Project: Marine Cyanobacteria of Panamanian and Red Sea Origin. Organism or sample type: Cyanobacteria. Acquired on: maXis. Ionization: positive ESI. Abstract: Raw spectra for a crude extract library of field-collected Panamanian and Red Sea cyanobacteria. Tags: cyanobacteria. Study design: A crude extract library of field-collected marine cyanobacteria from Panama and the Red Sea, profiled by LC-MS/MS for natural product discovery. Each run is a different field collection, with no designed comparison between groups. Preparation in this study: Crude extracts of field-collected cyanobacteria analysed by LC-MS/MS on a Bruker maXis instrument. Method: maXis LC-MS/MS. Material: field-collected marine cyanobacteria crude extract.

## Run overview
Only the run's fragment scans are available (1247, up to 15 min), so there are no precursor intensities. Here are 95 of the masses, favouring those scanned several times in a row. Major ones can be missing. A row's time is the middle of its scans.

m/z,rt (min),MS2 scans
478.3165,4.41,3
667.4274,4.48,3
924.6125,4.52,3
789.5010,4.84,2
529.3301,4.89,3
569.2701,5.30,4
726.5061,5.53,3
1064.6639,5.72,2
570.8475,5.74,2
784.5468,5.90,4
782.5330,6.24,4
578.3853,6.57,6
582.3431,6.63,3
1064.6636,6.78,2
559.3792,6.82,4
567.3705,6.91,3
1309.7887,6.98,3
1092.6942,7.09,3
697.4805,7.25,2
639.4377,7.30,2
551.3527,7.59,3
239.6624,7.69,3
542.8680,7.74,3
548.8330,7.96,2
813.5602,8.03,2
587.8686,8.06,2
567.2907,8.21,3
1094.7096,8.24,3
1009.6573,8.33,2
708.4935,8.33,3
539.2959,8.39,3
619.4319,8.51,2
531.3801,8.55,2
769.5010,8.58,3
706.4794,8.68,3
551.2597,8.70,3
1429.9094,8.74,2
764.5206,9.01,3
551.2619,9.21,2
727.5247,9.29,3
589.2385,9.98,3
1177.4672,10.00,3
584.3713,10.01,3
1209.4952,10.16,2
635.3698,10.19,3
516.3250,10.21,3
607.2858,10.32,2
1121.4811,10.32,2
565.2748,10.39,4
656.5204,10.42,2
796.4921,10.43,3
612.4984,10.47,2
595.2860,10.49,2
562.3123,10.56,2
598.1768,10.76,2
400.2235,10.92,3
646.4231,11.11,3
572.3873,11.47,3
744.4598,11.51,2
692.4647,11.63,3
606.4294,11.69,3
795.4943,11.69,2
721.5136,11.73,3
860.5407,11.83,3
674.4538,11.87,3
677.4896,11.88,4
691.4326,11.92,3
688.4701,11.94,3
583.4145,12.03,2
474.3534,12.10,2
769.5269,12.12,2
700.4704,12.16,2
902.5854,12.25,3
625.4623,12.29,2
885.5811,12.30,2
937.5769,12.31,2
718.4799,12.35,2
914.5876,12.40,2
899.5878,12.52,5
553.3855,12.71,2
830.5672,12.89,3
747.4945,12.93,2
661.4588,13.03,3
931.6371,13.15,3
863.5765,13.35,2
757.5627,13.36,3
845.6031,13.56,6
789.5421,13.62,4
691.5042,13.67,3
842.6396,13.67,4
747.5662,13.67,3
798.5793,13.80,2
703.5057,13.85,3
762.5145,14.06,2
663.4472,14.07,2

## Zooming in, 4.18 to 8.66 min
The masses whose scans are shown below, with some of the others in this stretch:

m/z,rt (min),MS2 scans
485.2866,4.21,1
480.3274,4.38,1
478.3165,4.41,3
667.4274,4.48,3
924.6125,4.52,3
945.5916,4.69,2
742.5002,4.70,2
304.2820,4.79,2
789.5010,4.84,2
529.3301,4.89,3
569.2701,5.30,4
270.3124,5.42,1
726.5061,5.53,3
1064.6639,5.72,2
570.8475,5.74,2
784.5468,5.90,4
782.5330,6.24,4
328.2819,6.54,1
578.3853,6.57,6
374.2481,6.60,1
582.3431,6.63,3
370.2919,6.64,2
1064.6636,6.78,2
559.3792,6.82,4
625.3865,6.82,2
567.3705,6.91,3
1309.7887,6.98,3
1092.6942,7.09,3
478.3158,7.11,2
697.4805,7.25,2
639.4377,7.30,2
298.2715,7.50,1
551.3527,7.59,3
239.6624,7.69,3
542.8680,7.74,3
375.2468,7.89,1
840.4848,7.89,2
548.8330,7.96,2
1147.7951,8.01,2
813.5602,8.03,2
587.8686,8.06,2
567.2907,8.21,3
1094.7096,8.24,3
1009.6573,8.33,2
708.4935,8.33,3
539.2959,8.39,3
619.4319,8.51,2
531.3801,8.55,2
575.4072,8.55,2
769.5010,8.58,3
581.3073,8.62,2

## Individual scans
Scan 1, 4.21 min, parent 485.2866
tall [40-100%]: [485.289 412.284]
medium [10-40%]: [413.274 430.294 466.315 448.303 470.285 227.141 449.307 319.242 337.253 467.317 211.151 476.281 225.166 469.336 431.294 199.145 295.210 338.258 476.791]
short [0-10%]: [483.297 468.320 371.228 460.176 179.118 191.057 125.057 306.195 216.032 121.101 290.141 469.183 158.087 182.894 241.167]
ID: Best ion formula, uncertain: C27H42NaO6+. Another ion of the same compound would help confirm this. Much of the strong signal is not assigned to this ion.

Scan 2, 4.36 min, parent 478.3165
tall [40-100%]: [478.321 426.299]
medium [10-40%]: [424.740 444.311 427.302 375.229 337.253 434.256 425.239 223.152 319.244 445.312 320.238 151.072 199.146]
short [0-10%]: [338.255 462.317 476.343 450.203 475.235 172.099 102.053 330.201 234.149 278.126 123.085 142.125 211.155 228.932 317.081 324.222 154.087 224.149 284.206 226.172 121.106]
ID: Best ion formula, uncertain: C27H44NO6+.

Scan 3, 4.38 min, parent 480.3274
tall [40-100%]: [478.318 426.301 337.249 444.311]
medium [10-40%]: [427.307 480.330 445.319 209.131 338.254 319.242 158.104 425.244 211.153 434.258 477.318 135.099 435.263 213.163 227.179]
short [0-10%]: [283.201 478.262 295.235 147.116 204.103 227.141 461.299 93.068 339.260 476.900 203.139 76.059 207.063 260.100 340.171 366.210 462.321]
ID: Best ion formula, uncertain: C27H46NO6+. Estimated probability 0.58. Likely class: Steroids and steroid derivatives.
Fragment ions:
- 480.330 = C27H46NO6+ (precursor)
- 462.321 = C27H44NO5+ loss of H2O
- 444.311 = C27H42NO4+ loss of 2 H2O
- 427.307 = C24H43O6+ loss of C3H3N
- 426.301 = C27H40NO3+ loss of 3 H2O
- 337.249 = C24H33O+
- 319.242 = C24H31+
- 227.179 = C17H23+
- 227.141 = C16H19O+
- 213.163 = C16H21+
- 209.131 = C16H17+
- 204.103 = C12H14NO2+
- 147.116 = C11H15+
- 93.068 = C7H9+

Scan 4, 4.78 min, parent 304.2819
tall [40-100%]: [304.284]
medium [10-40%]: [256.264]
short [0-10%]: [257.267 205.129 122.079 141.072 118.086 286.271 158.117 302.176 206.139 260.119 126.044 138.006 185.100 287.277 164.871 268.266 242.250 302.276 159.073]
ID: Best ion formula, uncertain: C17H38NO3+. A better scan would help confirm this. Estimated probability 0.79.
Fragment ions:
- 304.284 = C17H38NO3+ (precursor)
- 286.271 = C17H36NO2+ loss of H2O
- 268.266 = C17H34NO+ loss of 2 H2O
- 256.264 = C16H34NO+ loss of CH4O2
- 242.250 = C15H32NO+ loss of C2H6O2
- 158.117 = C8H16NO2+
- 118.086 = C5H12NO2+
Chance of each structure for C17H37NO3 [M+H]+:
- N,N-bis(2-hydroxyethyl)tridecan-1-amine oxide, CCCCCCCCCCCCC[N+]([O-])(CCO)CCO 48%
- none of these 52%

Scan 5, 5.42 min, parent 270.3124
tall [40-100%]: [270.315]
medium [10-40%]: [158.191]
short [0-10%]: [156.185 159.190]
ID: [M]+ of C18H40N; best candidate, uncertain: Dimethyldioctylammonium, CCCCCCCC[N+](C)(C)CCCCCCCC. Estimated probability 0.61. Likely class: Organonitrogen compounds.
Fragment ions:
- 270.315 = C18H40N+ (precursor)
- 158.191 = C10H24N+
Chance of each structure for C18H40N [M]+:
- Dimethyldioctylammonium, CCCCCCCC[N+](C)(C)CCCCCCCC 61%
- none of these 39%

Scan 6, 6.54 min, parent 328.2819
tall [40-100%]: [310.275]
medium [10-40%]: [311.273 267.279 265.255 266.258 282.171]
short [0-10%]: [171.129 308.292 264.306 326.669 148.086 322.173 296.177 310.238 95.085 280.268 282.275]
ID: Best ion formula, uncertain: C19H38NO3+. Estimated probability 0.55.
Fragment ions:
- 310.275 = C19H36NO2+ loss of H2O
- 265.255 = C18H33O+ loss of CH5NO2
- 95.085 = C7H11+

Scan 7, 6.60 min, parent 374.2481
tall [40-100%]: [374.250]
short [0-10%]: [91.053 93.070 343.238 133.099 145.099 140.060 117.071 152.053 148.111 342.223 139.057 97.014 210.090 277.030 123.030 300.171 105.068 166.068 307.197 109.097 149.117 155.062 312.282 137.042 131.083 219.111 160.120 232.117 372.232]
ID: Likely formula C23H35NOS ([M+H]+, ion C23H36NOS+). Estimated probability 0.88.
Fragment ions:
- 374.250 = C23H36NOS+ (precursor)
- 342.223 = C22H32NS+ loss of CH4O
- 232.117 = C14H18NS+
- 166.068 = C9H12NS+
- 152.053 = C8H10NS+
- 148.111 = C10H14N+
- 139.057 = C8H11S+
- 137.042 = C8H9S+
- 105.068 = C8H9+
- 93.070 = C7H9+
- 91.053 = C7H7+
Chance of each structure for C23H35NOS [M+H]+:
- Curacin A, C=CCC(CCC(C)=CC=CCCC=CC1CSC(C2CC2C)=N1)OC 46%
- C=CCCC1=NC(C=CCCC=CC=C(C)CCC(CC=C)OC)CS1 12%
- none of these 42%

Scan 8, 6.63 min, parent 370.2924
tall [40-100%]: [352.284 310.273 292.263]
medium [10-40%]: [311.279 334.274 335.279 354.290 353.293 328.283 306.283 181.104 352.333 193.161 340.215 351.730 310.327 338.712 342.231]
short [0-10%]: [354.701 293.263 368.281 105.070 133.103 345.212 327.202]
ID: Best ion formula, uncertain: C21H40NO4+. Estimated probability 0.55.
Fragment ions:
- 352.284 = C21H38NO3+ loss of H2O
- 334.274 = C21H36NO2+ loss of 2 H2O
- 328.283 = C19H38NO3+ loss of C2H2O
- 310.273 = C19H36NO2+ loss of C2H4O2
- 306.283 = C20H36NO+ loss of CH2O2 + H2O
- 292.263 = C19H34NO+ loss of C2H6O3
- 193.161 = C13H21O+
- 133.103 = C10H13+
- 105.070 = C8H9+

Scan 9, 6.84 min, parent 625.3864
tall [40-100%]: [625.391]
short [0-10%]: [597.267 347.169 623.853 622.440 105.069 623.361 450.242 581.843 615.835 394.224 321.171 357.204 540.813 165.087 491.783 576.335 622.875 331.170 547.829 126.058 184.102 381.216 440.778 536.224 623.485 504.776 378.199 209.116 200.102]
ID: Best ion formula, uncertain: C32H58NaO10+. Another ion of the same compound would help confirm this.

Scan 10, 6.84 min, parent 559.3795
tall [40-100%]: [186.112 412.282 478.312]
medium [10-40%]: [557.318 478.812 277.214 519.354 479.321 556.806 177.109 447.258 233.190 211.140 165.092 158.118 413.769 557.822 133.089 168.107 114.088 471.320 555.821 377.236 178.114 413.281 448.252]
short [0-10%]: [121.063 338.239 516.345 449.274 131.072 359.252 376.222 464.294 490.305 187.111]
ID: Best ion formula, uncertain: C30H55O9+. Another ion of the same compound would help confirm this. Much of the strong signal is not assigned to this ion.

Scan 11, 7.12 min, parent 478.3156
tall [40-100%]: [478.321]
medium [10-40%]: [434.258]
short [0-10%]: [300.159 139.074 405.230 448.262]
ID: [M+H]+ of C33H39N3; best candidate, uncertain: CCN=C1C=CC(=C(c2ccc(N(CC)CC)cc2)c2ccc(N(CC)CC)cc2)c2ccccc21.

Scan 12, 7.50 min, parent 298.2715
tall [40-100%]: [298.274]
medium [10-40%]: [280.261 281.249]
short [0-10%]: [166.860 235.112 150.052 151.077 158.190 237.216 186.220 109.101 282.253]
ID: Best ion formula, uncertain: C18H36NO2+. Estimated probability 0.86.
Fragment ions:
- 298.274 = C18H36NO2+ (precursor)
- 281.249 = C18H33O2+ loss of NH3
- 280.261 = C18H34NO+ loss of H2O
- 186.220 = C12H28N+
- 158.190 = C10H24N+
- 109.101 = C8H13+

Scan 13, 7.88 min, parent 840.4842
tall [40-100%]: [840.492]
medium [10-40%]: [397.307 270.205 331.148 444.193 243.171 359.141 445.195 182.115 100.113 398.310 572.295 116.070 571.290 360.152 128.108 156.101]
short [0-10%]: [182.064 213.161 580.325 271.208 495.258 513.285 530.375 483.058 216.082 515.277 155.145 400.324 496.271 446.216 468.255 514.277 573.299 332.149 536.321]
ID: [M+H]+ of C45H69N5O8S; a weak lead is Apratoxin A, CCC(C)C1C(=O)N2CCCC2C(=O)OC(C(C)(C)C)CC(C)CC(O)C(C)C2=NC(C=C(C)C(=O)NC(Cc3ccc(OC)cc3)C(=O)N(C)C(C)C(=O)N1C)CS2 or something close to it. Estimated probability 0.69. Likely class: Peptidomimetics.
Fragment ions:
- 840.492 = C45H70N5O8S+ (precursor)
- 270.205 = C15H28NO3+
- 243.171 = C12H23N2O3+
- 182.115 = C5H16N3O4+
- 156.101 = C8H14NO2+
- 128.108 = C7H14NO+
- 116.070 = C5H10NO2+
- 100.113 = C6H14N+

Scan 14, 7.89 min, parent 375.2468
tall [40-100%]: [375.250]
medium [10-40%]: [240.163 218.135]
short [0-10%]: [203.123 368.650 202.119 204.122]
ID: Best ion formula, uncertain: C21H36NaO4+. Another ion of the same compound would help confirm this.

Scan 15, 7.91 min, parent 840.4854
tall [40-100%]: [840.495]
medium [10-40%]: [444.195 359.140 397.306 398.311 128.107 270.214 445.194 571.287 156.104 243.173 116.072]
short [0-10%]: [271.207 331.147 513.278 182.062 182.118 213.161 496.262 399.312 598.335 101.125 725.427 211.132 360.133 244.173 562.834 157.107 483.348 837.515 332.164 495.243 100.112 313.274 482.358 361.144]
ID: [M+H]+ of C45H69N5O8S; a weak lead is Apratoxin A, CCC(C)C1C(=O)N2CCCC2C(=O)OC(C(C)(C)C)CC(C)CC(O)C(C)C2=NC(C=C(C)C(=O)NC(Cc3ccc(OC)cc3)C(=O)N(C)C(C)C(=O)N1C)CS2 or something close to it. Estimated probability 0.50.
Fragment ions:
- 840.495 = C45H70N5O8S+ (precursor)
- 571.287 = C31H43N2O6S+
- 313.274 = C19H37O3+
- 213.161 = C11H21N2O2+
- 211.132 = C12H19O3+
- 182.118 = C10H16NO2+
- 156.104 = C8H14NO2+
- 128.107 = C7H14NO+
- 116.072 = C5H10NO2+
- 100.112 = C6H14N+

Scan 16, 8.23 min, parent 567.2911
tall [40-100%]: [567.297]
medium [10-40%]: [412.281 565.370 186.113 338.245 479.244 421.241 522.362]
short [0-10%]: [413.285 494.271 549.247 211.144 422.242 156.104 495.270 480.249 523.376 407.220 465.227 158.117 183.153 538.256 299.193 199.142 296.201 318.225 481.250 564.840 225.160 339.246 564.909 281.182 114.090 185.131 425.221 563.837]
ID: Best ion formula, uncertain: C34H39N4O4+. A better scan would help confirm this.

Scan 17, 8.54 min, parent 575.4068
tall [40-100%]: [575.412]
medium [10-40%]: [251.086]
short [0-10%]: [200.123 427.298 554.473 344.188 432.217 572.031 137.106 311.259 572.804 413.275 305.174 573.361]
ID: Best ion formula, uncertain: C36H56NaO4+. Another ion of the same compound would help confirm this.

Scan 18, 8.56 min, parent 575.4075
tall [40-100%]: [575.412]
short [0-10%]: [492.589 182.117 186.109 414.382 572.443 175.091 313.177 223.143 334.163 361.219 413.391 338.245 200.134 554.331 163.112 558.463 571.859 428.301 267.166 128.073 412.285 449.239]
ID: Best ion formula, uncertain: C36H56NaO4+. Another ion of the same compound would help confirm this.

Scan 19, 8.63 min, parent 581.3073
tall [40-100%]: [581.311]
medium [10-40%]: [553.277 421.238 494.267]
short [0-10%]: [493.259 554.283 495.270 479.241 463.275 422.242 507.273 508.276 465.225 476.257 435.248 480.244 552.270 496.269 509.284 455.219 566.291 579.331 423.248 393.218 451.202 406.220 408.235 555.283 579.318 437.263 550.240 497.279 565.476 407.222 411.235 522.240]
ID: Likely formula C35H40N4O4 ([M+H]+, ion C35H41N4O4+). Estimated probability 0.80.
Fragment ions:
- 581.311 = C35H41N4O4+ (precursor)
- 553.277 = C33H37N4O4+ loss of C2H4
- 522.240 = C32H32N3O4+ loss of C3H9N
- 509.284 = C33H37N2O3+ loss of C2H4N2O
- 507.273 = C32H35N4O2+ loss of C3H6O2
- 497.279 = C32H37N2O3+ loss of C3H4N2O
- 494.267 = C33H36NO3+ loss of C2H5N3O
- 493.259 = C31H33N4O2+ loss of C4H8O2
- 479.241 = C30H31N4O2+
- 465.225 = C29H29N4O2+
- 455.219 = C30H31O4+
- 437.263 = C30H33N2O+
- 408.235 = C29H30NO+
- 406.220 = C29H28NO+

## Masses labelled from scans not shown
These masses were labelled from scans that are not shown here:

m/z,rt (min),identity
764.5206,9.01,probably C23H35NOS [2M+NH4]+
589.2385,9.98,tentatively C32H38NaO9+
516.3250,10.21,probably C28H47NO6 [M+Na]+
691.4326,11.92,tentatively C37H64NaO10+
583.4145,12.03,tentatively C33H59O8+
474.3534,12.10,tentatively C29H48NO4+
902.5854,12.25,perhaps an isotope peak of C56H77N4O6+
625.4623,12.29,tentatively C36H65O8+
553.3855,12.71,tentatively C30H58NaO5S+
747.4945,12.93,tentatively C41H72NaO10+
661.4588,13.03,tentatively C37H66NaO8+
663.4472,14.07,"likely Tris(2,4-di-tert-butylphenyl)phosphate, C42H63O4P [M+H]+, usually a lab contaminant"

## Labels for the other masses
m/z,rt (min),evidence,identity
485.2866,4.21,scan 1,tentatively C27H42NaO6+ (the spectrum may be mixed)
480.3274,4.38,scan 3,tentatively C27H46NO6+
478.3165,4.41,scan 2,tentatively C27H44NO6+
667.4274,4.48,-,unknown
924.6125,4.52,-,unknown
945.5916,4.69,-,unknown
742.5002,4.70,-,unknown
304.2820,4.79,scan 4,tentatively C17H38NO3+
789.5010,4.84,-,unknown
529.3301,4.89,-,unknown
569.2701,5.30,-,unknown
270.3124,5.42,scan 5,"tentatively Dimethyldioctylammonium, C18H40N [M]+, usually a lab contaminant"
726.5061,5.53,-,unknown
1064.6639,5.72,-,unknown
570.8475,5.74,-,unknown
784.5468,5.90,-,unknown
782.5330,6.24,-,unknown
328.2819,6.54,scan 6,tentatively C19H38NO3+
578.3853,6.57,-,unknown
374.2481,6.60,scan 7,probably C23H35NOS [M+H]+
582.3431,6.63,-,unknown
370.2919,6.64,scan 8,tentatively C21H40NO4+
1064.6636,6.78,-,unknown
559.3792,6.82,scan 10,tentatively C30H55O9+ (the spectrum may be mixed)
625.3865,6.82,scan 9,tentatively C32H58NaO10+
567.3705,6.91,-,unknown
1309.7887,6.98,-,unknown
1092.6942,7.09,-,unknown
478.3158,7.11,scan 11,"tentatively CCN=C1C=CC(=C(c2ccc(N(CC)CC)cc2)c2ccc(N(CC)CC)cc2)c2ccccc21, C33H39N3 [M+H]+, usually a lab contaminant"
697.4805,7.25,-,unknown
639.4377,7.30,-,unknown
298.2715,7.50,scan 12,tentatively C18H36NO2+
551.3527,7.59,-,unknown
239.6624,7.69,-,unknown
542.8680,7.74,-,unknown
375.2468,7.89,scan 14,tentatively C21H36NaO4+
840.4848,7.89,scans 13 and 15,"tentatively Apratoxin A or an isomer, C45H69N5O8S [M+H]+"
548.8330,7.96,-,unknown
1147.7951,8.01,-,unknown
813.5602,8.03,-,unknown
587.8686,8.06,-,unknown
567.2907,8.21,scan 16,tentatively C34H39N4O4+
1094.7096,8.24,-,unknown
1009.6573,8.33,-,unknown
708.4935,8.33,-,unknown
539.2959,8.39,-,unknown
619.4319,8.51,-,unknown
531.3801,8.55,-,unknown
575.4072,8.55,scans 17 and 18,tentatively C36H56NaO4+
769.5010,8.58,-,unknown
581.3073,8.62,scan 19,probably C35H40N4O4 [M+H]+
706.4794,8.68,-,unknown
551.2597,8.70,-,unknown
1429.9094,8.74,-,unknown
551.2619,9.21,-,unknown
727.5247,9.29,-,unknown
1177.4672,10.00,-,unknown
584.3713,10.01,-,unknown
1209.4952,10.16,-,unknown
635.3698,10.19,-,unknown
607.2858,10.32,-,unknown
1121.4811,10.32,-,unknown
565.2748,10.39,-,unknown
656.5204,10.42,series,"probably an ethoxylated polymer, one of a series 44.026 Da apart in neutral mass"
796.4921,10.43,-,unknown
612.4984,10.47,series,"probably an ethoxylated polymer, one of a series 44.026 Da apart in neutral mass"
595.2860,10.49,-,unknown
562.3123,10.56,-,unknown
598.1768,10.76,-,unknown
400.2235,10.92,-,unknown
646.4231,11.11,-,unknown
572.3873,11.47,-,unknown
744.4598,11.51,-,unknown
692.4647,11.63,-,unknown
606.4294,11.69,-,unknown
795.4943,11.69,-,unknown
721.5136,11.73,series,"probably an ethoxylated polymer, one of a series 44.026 Da apart in neutral mass"
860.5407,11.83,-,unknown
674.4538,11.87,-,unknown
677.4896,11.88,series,"probably an ethoxylated polymer, one of a series 44.026 Da apart in neutral mass"
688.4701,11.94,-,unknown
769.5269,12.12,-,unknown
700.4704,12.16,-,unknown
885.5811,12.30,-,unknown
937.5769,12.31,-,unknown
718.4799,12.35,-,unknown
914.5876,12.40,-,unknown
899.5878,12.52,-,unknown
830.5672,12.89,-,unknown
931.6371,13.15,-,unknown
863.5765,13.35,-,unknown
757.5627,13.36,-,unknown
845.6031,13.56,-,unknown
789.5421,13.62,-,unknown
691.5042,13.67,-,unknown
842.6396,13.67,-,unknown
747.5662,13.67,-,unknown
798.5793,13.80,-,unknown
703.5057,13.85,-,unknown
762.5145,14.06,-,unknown